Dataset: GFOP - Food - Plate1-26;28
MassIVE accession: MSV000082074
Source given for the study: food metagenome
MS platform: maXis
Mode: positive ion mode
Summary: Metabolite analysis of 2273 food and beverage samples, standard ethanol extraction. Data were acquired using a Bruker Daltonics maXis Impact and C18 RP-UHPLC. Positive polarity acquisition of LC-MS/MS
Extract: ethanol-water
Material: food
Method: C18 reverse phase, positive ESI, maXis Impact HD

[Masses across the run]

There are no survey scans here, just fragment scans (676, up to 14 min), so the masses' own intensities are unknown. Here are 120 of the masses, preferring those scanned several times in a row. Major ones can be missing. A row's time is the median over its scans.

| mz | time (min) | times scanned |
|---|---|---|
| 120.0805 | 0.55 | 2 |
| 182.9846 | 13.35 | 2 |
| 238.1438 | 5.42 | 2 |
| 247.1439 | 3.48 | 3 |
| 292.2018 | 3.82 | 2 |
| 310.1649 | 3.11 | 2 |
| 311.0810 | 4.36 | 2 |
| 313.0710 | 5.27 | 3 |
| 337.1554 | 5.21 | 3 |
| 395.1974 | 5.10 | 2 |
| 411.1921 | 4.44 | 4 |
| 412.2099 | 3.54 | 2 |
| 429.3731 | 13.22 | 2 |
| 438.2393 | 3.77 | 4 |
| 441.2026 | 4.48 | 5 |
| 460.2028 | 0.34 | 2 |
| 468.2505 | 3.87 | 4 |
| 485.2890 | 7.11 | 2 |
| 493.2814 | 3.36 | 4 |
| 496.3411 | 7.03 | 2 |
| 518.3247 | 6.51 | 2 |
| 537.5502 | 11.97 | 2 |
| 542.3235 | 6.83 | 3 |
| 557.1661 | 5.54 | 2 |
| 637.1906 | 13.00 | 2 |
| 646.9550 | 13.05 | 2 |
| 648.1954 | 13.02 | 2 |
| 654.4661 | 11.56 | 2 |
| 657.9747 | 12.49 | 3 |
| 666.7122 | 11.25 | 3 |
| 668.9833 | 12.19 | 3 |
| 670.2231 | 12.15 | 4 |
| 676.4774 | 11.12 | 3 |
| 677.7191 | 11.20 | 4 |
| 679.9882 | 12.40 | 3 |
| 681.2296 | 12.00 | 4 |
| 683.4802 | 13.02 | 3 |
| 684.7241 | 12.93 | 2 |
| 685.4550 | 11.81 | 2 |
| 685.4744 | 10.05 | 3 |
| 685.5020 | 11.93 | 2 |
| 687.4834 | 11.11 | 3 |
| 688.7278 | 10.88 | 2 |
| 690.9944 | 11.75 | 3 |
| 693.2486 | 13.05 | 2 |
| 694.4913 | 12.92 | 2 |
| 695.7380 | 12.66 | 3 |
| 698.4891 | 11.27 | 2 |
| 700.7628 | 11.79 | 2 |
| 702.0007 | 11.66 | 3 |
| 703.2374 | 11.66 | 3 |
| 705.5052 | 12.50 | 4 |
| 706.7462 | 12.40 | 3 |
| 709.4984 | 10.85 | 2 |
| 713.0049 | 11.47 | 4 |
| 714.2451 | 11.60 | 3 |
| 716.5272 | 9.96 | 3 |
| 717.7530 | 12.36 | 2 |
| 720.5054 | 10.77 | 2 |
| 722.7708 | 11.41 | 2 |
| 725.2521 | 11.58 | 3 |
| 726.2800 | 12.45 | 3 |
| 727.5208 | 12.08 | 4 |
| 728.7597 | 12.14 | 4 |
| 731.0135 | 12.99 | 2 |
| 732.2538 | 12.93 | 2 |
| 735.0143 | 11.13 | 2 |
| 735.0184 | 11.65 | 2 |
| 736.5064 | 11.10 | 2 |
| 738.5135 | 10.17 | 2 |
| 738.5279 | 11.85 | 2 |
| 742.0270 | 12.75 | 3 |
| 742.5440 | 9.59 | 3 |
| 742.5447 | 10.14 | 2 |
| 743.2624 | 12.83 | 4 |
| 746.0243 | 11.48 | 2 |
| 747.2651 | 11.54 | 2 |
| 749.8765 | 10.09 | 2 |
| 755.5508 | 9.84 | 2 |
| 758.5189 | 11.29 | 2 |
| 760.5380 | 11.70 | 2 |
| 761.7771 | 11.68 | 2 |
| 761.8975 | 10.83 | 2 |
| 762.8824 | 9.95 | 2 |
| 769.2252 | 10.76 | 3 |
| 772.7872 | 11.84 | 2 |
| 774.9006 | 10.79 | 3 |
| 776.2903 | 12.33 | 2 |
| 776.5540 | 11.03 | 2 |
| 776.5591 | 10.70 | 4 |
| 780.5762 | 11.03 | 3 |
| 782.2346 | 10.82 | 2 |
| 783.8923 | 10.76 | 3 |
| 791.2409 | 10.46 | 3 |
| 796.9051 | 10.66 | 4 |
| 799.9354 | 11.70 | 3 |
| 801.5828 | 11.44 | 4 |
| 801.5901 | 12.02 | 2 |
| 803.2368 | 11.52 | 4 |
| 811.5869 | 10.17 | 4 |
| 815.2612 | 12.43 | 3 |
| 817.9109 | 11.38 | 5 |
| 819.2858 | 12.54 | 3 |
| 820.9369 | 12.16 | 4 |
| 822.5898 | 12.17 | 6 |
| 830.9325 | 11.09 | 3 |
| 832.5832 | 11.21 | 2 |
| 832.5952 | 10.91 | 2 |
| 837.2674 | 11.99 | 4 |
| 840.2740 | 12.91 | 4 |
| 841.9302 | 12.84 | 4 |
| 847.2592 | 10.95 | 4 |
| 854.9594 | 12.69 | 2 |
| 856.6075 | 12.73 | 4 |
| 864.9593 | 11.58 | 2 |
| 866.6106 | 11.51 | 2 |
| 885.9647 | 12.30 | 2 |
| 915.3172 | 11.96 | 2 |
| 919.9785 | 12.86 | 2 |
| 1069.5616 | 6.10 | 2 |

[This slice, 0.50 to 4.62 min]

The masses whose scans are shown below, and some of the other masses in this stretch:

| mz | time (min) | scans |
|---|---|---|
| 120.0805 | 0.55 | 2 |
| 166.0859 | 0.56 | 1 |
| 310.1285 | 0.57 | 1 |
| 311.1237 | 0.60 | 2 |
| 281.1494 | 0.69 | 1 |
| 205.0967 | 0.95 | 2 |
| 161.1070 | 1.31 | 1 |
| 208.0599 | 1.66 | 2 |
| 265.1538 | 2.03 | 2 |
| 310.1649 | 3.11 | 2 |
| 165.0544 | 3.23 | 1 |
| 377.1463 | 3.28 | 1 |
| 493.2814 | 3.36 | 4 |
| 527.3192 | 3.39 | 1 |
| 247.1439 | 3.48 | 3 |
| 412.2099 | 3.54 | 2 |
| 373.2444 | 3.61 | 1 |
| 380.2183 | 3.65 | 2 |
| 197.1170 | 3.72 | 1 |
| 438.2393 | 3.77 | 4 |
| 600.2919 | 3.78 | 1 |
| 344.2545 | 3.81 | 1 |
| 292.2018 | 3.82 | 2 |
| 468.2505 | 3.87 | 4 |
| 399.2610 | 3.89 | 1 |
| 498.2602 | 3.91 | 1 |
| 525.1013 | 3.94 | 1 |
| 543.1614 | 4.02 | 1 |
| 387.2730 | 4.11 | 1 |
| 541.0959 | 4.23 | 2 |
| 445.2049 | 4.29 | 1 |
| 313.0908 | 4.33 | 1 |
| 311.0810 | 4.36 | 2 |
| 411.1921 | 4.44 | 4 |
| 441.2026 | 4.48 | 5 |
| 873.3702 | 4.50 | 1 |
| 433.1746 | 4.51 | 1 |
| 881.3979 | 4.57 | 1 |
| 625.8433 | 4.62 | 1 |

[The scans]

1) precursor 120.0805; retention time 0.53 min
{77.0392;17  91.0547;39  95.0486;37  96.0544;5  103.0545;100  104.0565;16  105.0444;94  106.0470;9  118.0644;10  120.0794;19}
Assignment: Ion formula C8H10N+; adduct and structure open. May be an in-source fragment. Confidence 1.00.
Assigned peaks:
m/z 77.0392 C6H5+ loss of C2H5N
m/z 91.0547 C7H7+ loss of CH3N
m/z 103.0545 C8H7+ loss of NH3
m/z 120.0794 C8H10N+ precursor

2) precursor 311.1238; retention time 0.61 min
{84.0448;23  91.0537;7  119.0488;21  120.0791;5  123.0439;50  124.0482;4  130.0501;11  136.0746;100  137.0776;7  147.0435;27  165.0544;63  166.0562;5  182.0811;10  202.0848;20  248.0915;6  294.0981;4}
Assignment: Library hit: Glutamyltyrosine; C14H18N2O6; [M+H]+; NC(CCC(=O)NC(Cc1ccc(O)cc1)C(=O)O)C(=O)O. Compound class: Carboxylic acids and derivatives.
Assigned peaks:
m/z 84.0448 C4H6NO+
m/z 91.0537 C7H7+ benzyl/tropylium
m/z 119.0488 C8H7O+ loss of C6H12N2O5
m/z 123.0439 C7H7O2+ loss of C7H12N2O4
m/z 130.0501 C5H8NO3+ (piece *C(=O)CCC(N)C(=O)O)
m/z 136.0746 C8H10NO+ tyrosine immonium
m/z 147.0435 C9H7O2+ loss of C5H12N2O4
m/z 165.0544 C9H9O3+ (piece *C(Cc1ccc(O)cc1)C(=O)O)
m/z 182.0811 C9H12NO3+ (piece *NC(Cc1ccc(O)cc1)C(=O)O)
m/z 202.0848 C12H12NO2+ loss of C2H7NO4
m/z 248.0915 C13H14NO4+ loss of CH5NO2
m/z 294.0981 C14H16NO6+ loss of NH3

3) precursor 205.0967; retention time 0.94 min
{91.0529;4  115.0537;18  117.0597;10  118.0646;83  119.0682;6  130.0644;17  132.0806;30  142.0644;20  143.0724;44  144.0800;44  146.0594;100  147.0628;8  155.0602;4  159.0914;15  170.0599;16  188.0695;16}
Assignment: Putatively Tryptophan (C11H12N2O2, [M+H]+): NC(Cc1c[nH]c2ccccc12)C(=O)O. Belongs to Organoheterocyclic compounds / Indoles and derivatives.
Assigned peaks:
m/z 91.0529 C7H7+ loss of C4H6N2O2
m/z 115.0537 C9H7+ loss of C2H6N2O2
m/z 118.0646 C8H8N+ (piece *c1c[nH]c2ccccc12)
m/z 130.0644 C9H8N+ indolylmethyl (quinolinium)
m/z 132.0806 C9H10N+ (piece *Cc1c[nH]c2ccccc12)
m/z 142.0644 C10H8N+ loss of CH5NO2
m/z 143.0724 C10H9N+•
m/z 144.0800 C10H10N+ loss of CH3NO2
m/z 146.0594 C9H8NO+ loss of C2H5NO
m/z 159.0914 C10H11N2+ tryptophan immonium
m/z 170.0599 C11H8NO+ loss of H2O + NH3
m/z 188.0695 C11H10NO2+ loss of NH3

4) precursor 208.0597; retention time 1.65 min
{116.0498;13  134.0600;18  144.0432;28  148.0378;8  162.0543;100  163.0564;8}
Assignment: Likely formula C10H9NO4 ([M+H]+, ion C10H10NO4+). Confidence 1.00. Class: Indoles and derivatives.
Possible structures for C10H9NO4 [M+H]+ (probability):
2-(7-hydroxy-2-oxo-1,3-dihydroindol-3-yl)acetic acid, O=C(O)CC1C(=O)Nc2c(O)cccc21: 0.14
2-(6-hydroxy-2-oxo-1,3-dihydroindol-3-yl)acetic acid, O=C(O)CC1C(=O)Nc2cc(O)ccc21: 0.05
2-(5-hydroxy-2-oxo-1,3-dihydroindol-3-yl)acetic acid, O=C(O)CC1C(=O)Nc2ccc(O)cc21 (in silico): 0.03
other: 0.78
Assigned peaks:
m/z 116.0498 C8H6N+ loss of C2H4O4
m/z 134.0600 C8H8NO+ loss of C2H2O3
m/z 144.0432 C9H6NO+ loss of CH2O2 + H2O
m/z 162.0543 C9H8NO2+ loss of CH2O2

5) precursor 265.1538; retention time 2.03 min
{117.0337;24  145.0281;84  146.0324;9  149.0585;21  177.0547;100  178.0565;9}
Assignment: [M+H]+, C14H20N2O3, c1c(C=CC(=O)NCCCCN)ccc(O)c1OC, Feruloylputrescine [level 2]. Belongs to Cinnamic acids and derivatives.
Assigned peaks:
m/z 117.0337 C8H5O+ loss of C6H16N2O2
m/z 145.0281 C9H5O2+
m/z 149.0585 C9H9O2+ (piece *C=Cc1ccc(O)c(OC)c1)
m/z 177.0547 C10H9O3+ feruloyl acylium

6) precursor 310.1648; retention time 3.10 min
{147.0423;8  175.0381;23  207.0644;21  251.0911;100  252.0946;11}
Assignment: Level 2: Sinapine | C16H24NO5 | [M]+ | COc1cc(C=CC(=O)OCC[N+](C)(C)C)cc(OC)c1O. Class: Cinnamic acids and derivatives.
Assigned peaks:
m/z 207.0644 C11H11O4+ (piece *C(=O)C=Cc1cc(OC)c(O)c(OC)c1)
m/z 251.0911 C13H15O5+ (piece *CCOC(=O)C=Cc1cc(OC)c(O)c(OC)c1)

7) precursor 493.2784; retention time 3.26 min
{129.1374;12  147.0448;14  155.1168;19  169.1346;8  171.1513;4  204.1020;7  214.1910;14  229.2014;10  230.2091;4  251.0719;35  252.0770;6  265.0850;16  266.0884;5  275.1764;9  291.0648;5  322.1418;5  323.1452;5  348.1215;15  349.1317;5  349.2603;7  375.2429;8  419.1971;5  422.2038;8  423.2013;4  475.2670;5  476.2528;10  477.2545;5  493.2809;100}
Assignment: Likely formula C28H36N4O4 ([M+H]+, ion C28H37N4O4+). Confidence 0.93.
Possible structures for C28H36N4O4 [M+H]+ (probability):
O=C1CC2NCCCNCCCCN(CCCN1)C(=O)C=Cc1ccc(O)c(c1)Oc1ccc2cc1: 0.17
O=C1C2c3cc(ccc3OC2c2ccc(O)cc2)C2CC(O)=NCCCN1CCCCNCCCN2: 0.14
O=C1CC2NCCCNCCCCN(CCCN1)C(=O)C1c3c(cccc32)OC1c1ccc(O)cc1: 0.05
other: 0.64
Assigned peaks:
m/z 129.1374 C7H17N2+
m/z 147.0448 C9H7O2+
m/z 155.1168 C8H15N2O+
m/z 204.1020 C12H14NO2+
m/z 214.1910 C11H24N3O+
m/z 229.2014 C11H25N4O+
m/z 265.0850 C17H13O3+
m/z 275.1764 C16H23N2O2+
m/z 291.0648 C18H11O4+
m/z 348.1215 C21H18NO4+ loss of C7H19N3
m/z 349.1317 C21H19NO4+•
m/z 375.2429 C25H31N2O+ loss of C3H6N2O3
m/z 419.1971 C25H27N2O4+ loss of C3H10N2
m/z 422.2038 C24H28N3O4+ loss of C4H9N
m/z 423.2013 C23H27N4O4+ loss of C5H10
m/z 475.2670 C28H35N4O3+ loss of H2O
m/z 476.2528 C28H34N3O4+ loss of NH3
m/z 493.2809 C28H37N4O4+ precursor

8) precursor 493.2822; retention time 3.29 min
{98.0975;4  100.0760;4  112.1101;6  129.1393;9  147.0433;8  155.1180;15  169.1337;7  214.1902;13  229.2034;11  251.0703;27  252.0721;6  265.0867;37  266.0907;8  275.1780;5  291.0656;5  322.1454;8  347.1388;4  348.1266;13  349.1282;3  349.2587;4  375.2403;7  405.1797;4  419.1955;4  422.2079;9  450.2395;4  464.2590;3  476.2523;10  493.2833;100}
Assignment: Likely formula C28H36N4O4 ([M+H]+, ion C28H37N4O4+). Confidence 0.95.
Possible structures for C28H36N4O4 [M+H]+ (probability):
O=C1CC2NCCCNCCCCN(CCCN1)C(=O)C=Cc1ccc(O)c(c1)Oc1ccc2cc1: 0.18
O=C1C2c3cc(ccc3OC2c2ccc(O)cc2)C2CC(O)=NCCCN1CCCCNCCCN2: 0.14
O=C1CC2NCCCNCCCCN(CCCN1)C(=O)C1c3c(cccc32)OC1c1ccc(O)cc1: 0.05
other: 0.63
Assigned peaks:
m/z 100.0760 C5H10NO+
m/z 129.1393 C7H17N2+
m/z 147.0433 C9H7O2+
m/z 155.1180 C8H15N2O+
m/z 169.1337 C9H17N2O+
m/z 214.1902 C11H24N3O+
m/z 251.0703 C16H11O3+
m/z 265.0867 C17H13O3+
m/z 275.1780 C21H23+
m/z 291.0656 C18H11O4+
m/z 322.1454 C20H20NO3+ loss of C8H17N3O
m/z 347.1388 C21H19N2O3+ loss of C7H18N2O
m/z 405.1797 C24H25N2O4+ loss of C4H12N2
m/z 419.1955 C25H27N2O4+ loss of C3H10N2
m/z 422.2079 C24H28N3O4+ loss of C4H9N
m/z 450.2395 C26H32N3O4+ loss of C2H5N
m/z 476.2523 C28H34N3O4+ loss of NH3
m/z 493.2833 C28H37N4O4+ precursor

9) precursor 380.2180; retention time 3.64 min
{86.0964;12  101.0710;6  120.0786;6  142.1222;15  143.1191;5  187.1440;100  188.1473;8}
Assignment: Likely formula C19H29N3O5 ([M+H]+, ion C19H30N3O5+). Confidence 0.99. Class: Polypeptides.
Possible structures for C19H29N3O5 [M+H]+ (probability):
Thr-Ile-Phe, CCC(C)C(NC(=O)C(N)C(C)O)C(=O)NC(Cc1ccccc1)C(=O)O: 0.44
Thr-Leu-Phe, CC(C)CC(NC(=O)C(N)C(C)O)C(=O)NC(Cc1ccccc1)C(=O)O: 0.07
other: 0.49
Assigned peaks:
m/z 86.0964 C5H12N+
m/z 101.0710 C4H9N2O+
m/z 142.1222 C8H16NO+
m/z 187.1440 C9H19N2O2+ loss of C10H11NO3

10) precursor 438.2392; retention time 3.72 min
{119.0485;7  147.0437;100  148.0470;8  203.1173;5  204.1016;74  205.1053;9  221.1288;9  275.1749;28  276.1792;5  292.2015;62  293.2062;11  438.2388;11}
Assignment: Dicoumaroyl Spermidine, C25H31N3O4, [M+H]+, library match (level 2). SMILES O=C(C=Cc1ccc(O)cc1)NCCCCNCCCNC(=O)C=Cc1ccc(O)cc1. Compound class: Benzenoids / Benzene and substituted derivatives.
Assigned peaks:
m/z 119.0485 C8H7O+ (piece *C=Cc1ccc(O)cc1)
m/z 147.0437 C9H7O2+ coumaroyl acylium
m/z 203.1173 C12H15N2O+
m/z 204.1016 C12H14NO2+ (piece *CCCNC(=O)C=Cc1ccc(O)cc1)
m/z 221.1288 C12H17N2O2+ (piece *NCCCNC(=O)C=Cc1ccc(O)cc1)
m/z 275.1749 C16H23N2O2+ loss of C9H9NO2
m/z 292.2015 C16H26N3O2+ loss of C9H6O2
m/z 438.2388 C25H32N3O4+ precursor

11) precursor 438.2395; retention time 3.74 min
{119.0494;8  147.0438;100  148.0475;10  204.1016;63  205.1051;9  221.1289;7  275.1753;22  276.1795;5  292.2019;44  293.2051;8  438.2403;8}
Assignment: Dicoumaroyl Spermidine, C25H31N3O4, [M+H]+, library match (level 2). SMILES O=C(C=Cc1ccc(O)cc1)NCCCCNCCCNC(=O)C=Cc1ccc(O)cc1 Regioisomers cannot be ruled out by MS2. Compound class: Benzenoids / Benzene and substituted derivatives.
Assigned peaks:
m/z 119.0494 C8H7O+ (piece *C=Cc1ccc(O)cc1)
m/z 147.0438 C9H7O2+ coumaroyl acylium
m/z 204.1016 C12H14NO2+ (piece *CCCNC(=O)C=Cc1ccc(O)cc1)
m/z 221.1289 C12H17N2O2+ (piece *NCCCNC(=O)C=Cc1ccc(O)cc1)
m/z 275.1753 C16H23N2O2+ loss of C9H9NO2
m/z 292.2019 C16H26N3O2+ loss of C9H6O2
m/z 438.2403 C25H32N3O4+ precursor

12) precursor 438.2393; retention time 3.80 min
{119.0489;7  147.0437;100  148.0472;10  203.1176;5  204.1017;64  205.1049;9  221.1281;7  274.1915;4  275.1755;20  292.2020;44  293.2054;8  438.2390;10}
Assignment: Level 2: Dicoumaroyl Spermidine | C25H31N3O4 | [M+H]+ | O=C(C=Cc1ccc(O)cc1)NCCCCNCCCNC(=O)C=Cc1ccc(O)cc1. Compound class: Benzenoids / Benzene and substituted derivatives.
Assigned peaks:
m/z 119.0489 C8H7O+ (piece *C=Cc1ccc(O)cc1)
m/z 147.0437 C9H7O2+ coumaroyl acylium
m/z 203.1176 C12H15N2O+
m/z 204.1017 C12H14NO2+ (piece *CCCNC(=O)C=Cc1ccc(O)cc1)
m/z 221.1281 C12H17N2O2+ (piece *NCCCNC(=O)C=Cc1ccc(O)cc1)
m/z 274.1915 C16H24N3O+ loss of C9H8O3
m/z 275.1755 C16H23N2O2+ loss of C9H9NO2
m/z 292.2020 C16H26N3O2+ loss of C9H6O2
m/z 438.2390 C25H32N3O4+ precursor

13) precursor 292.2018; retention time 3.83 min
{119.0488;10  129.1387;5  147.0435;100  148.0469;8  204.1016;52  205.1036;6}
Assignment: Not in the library, but it fragments like a known compound (NCCCCNCCCNC(=O)C=Cc1ccccc1) offset by +15.9949 = +O. Formula C16H25N3O2, [M+H]+. The formula is firmer than the structure.
Assigned peaks:
m/z 119.0488 C8H7O+ loss of C8H19N3O
m/z 147.0435 C9H7O2+ loss of C7H19N3
m/z 204.1016 C12H14NO2+ loss of C4H12N2

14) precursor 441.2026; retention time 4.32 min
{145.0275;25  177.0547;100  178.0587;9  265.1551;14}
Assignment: C24H28N2O6, [M+H]+: Diferuloyl putrescine or an isomer (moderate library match). COc1cc(C=CC(=O)NCCCCNC(=O)C=Cc2ccc(O)c(OC)c2)ccc1O. Compound class: Benzenoids / Phenols.
Assigned peaks:
m/z 145.0275 C9H5O2+
m/z 177.0547 C10H9O3+
m/z 265.1551 C14H21N2O3+ loss of C10H8O3

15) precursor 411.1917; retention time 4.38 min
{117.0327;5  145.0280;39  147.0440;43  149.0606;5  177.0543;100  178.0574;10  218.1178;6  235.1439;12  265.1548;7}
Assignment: Likely COc1cc(C=CC(=O)NCCCCNC(=O)C=Cc2ccc(O)cc2)ccc1O (C23H26N2O5, [M+H]+). Confidence 0.73. Class: Cinnamic acids and derivatives.
Possible structures for C23H26N2O5 [M+H]+ (probability):
COc1cc(C=CC(=O)NCCCCNC(=O)C=Cc2ccc(O)cc2)ccc1O: 0.73
Coumaroyl feruloylputrescine, COc1cc(C=CC(=O)N(CCCCN)C(=O)C=Cc2ccc(O)cc2)ccc1O: 0.04
other: 0.23
Assigned peaks:
m/z 117.0327 C8H5O+
m/z 145.0280 C9H5O2+
m/z 147.0440 C9H7O2+ coumaroyl acylium
m/z 149.0606 C9H9O2+
m/z 177.0543 C10H9O3+ feruloyl acylium
m/z 218.1178 C13H16NO2+ (piece *CCCCNC(=O)C=Cc1ccc(O)cc1)
m/z 235.1439 C13H19N2O2+ (piece *NCCCCNC(=O)C=Cc1ccc(O)cc1)
m/z 265.1548 C14H21N2O3+ loss of C9H6O2

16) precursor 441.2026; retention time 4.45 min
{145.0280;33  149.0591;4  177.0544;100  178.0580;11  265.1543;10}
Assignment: Diferuloyl putrescine, C24H28N2O6, [M+H]+, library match (level 2). SMILES COc1cc(C=CC(=O)NCCCCNC(=O)C=Cc2ccc(O)c(OC)c2)ccc1O. Belongs to Benzenoids > Phenols.
Assigned peaks:
m/z 145.0280 C9H5O2+
m/z 149.0591 C9H9O2+ (piece *C=Cc1ccc(O)c(OC)c1)
m/z 177.0544 C10H9O3+ feruloyl acylium
m/z 265.1543 C14H21N2O3+ (piece *NCCCCNC(=O)C=Cc1ccc(O)c(OC)c1)

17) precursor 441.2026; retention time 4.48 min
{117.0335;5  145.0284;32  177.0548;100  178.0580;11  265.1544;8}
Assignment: Diferuloyl putrescine, C24H28N2O6, [M+H]+, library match (level 2). SMILES COc1cc(C=CC(=O)NCCCCNC(=O)C=Cc2ccc(O)c(OC)c2)ccc1O. (Phenols).
Assigned peaks:
m/z 117.0335 C8H5O+
m/z 145.0284 C9H5O2+
m/z 177.0548 C10H9O3+ feruloyl acylium
m/z 265.1544 C14H21N2O3+ (piece *NCCCCNC(=O)C=Cc1ccc(O)c(OC)c1)

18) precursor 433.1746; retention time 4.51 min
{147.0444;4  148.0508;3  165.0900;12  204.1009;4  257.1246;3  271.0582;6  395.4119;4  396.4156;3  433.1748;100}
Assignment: Elutes with scan 15, and together they fit one molecule, C23H26N2O5, as [M+H]+ there and [M+Na]+ here. [M+Na]+ of C23H26N2O5; best candidate, uncertain: COc1cc(C=CC(=O)NCCCCNC(=O)C=Cc2ccc(O)cc2)ccc1O. Confidence 0.69. Class: Cinnamic acids and derivatives. This ion alone may not settle the call.
Assigned peaks:
m/z 147.0444 C9H7O2+
m/z 148.0508 C9H8O2+•
m/z 165.0900 C10H13O2+
m/z 204.1009 C12H14NO2+
m/z 257.1246 C13H18N2NaO2+ loss of C10H8O3
m/z 433.1748 C23H26N2NaO5+ precursor

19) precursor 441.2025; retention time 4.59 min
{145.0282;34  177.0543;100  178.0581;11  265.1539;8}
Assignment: Putatively Diferuloyl putrescine (C24H28N2O6, [M+H]+): COc1cc(C=CC(=O)NCCCCNC(=O)C=Cc2ccc(O)c(OC)c2)ccc1O. Class: Benzenoids > Phenols.
Assigned peaks:
m/z 145.0282 C9H5O2+
m/z 177.0543 C10H9O3+ feruloyl acylium
m/z 265.1539 C14H21N2O3+ (piece *NCCCCNC(=O)C=Cc1ccc(O)c(OC)c1)

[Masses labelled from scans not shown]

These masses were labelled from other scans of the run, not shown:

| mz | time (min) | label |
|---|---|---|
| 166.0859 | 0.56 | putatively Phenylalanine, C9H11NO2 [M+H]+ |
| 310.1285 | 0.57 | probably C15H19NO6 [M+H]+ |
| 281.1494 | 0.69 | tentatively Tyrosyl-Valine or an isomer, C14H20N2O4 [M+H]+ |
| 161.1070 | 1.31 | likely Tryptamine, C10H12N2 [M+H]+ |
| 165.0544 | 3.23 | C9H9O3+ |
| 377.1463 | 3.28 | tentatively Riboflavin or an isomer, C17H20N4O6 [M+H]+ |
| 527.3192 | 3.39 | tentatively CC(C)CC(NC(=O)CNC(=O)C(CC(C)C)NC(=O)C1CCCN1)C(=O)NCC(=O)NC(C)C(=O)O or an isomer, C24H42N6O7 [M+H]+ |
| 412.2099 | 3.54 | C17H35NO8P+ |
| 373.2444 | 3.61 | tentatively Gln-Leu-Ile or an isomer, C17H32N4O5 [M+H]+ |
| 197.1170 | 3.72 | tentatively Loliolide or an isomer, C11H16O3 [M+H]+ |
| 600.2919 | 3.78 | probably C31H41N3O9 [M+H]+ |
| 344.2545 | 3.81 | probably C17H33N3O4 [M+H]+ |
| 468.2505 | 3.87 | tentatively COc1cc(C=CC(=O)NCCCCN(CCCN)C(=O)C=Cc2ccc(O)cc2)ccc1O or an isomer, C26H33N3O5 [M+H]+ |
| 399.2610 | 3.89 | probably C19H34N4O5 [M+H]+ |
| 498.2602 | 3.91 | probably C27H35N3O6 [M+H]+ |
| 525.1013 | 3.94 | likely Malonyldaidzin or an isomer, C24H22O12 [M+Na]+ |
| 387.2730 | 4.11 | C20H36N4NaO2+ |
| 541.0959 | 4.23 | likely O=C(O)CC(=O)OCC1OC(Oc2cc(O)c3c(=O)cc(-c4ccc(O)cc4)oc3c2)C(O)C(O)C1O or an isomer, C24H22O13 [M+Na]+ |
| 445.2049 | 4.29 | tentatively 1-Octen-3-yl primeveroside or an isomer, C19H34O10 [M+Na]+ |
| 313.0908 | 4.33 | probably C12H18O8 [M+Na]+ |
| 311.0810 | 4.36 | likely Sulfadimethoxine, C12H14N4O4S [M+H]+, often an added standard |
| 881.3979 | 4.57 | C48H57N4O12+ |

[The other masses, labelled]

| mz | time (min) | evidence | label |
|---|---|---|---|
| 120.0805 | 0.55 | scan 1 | C8H10N+ |
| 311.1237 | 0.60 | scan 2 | putatively Glutamyltyrosine, C14H18N2O6 [M+H]+ |
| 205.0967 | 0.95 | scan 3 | putatively Tryptophan, C11H12N2O2 [M+H]+ |
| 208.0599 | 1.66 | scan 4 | probably C10H9NO4 [M+H]+ |
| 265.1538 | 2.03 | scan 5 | putatively Feruloylputrescine, C14H20N2O3 [M+H]+ |
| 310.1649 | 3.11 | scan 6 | putatively Sinapine, C16H24NO5 [M]+ |
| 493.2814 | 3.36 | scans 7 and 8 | probably C28H36N4O4 [M+H]+ |
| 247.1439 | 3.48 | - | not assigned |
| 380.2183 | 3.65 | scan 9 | probably C19H29N3O5 [M+H]+ |
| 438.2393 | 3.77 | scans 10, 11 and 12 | putatively Dicoumaroyl Spermidine, C25H31N3O4 [M+H]+ |
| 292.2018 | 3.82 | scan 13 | probably C16H25N3O2 [M+H]+ |
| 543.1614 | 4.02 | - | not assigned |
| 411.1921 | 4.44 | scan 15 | likely COc1cc(C=CC(=O)NCCCCNC(=O)C=Cc2ccc(O)cc2)ccc1O, C23H26N2O5 [M+H]+ |
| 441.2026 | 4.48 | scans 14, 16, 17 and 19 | putatively Diferuloyl putrescine, C24H28N2O6 [M+H]+ |
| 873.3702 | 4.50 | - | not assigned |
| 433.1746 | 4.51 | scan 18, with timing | probably [M+Na]+ of the molecule that gives 411.1921 (C23H26N2O5) |
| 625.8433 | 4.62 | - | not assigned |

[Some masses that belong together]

- At 4.44 min, 2 masses probably come from one molecule, likely COc1cc(C=CC(=O)NCCCCNC(=O)C=Cc2ccc(O)cc2)ccc1O (C23H26N2O5): 411.1921 [M+H]+ and 433.1746 [M+Na]+.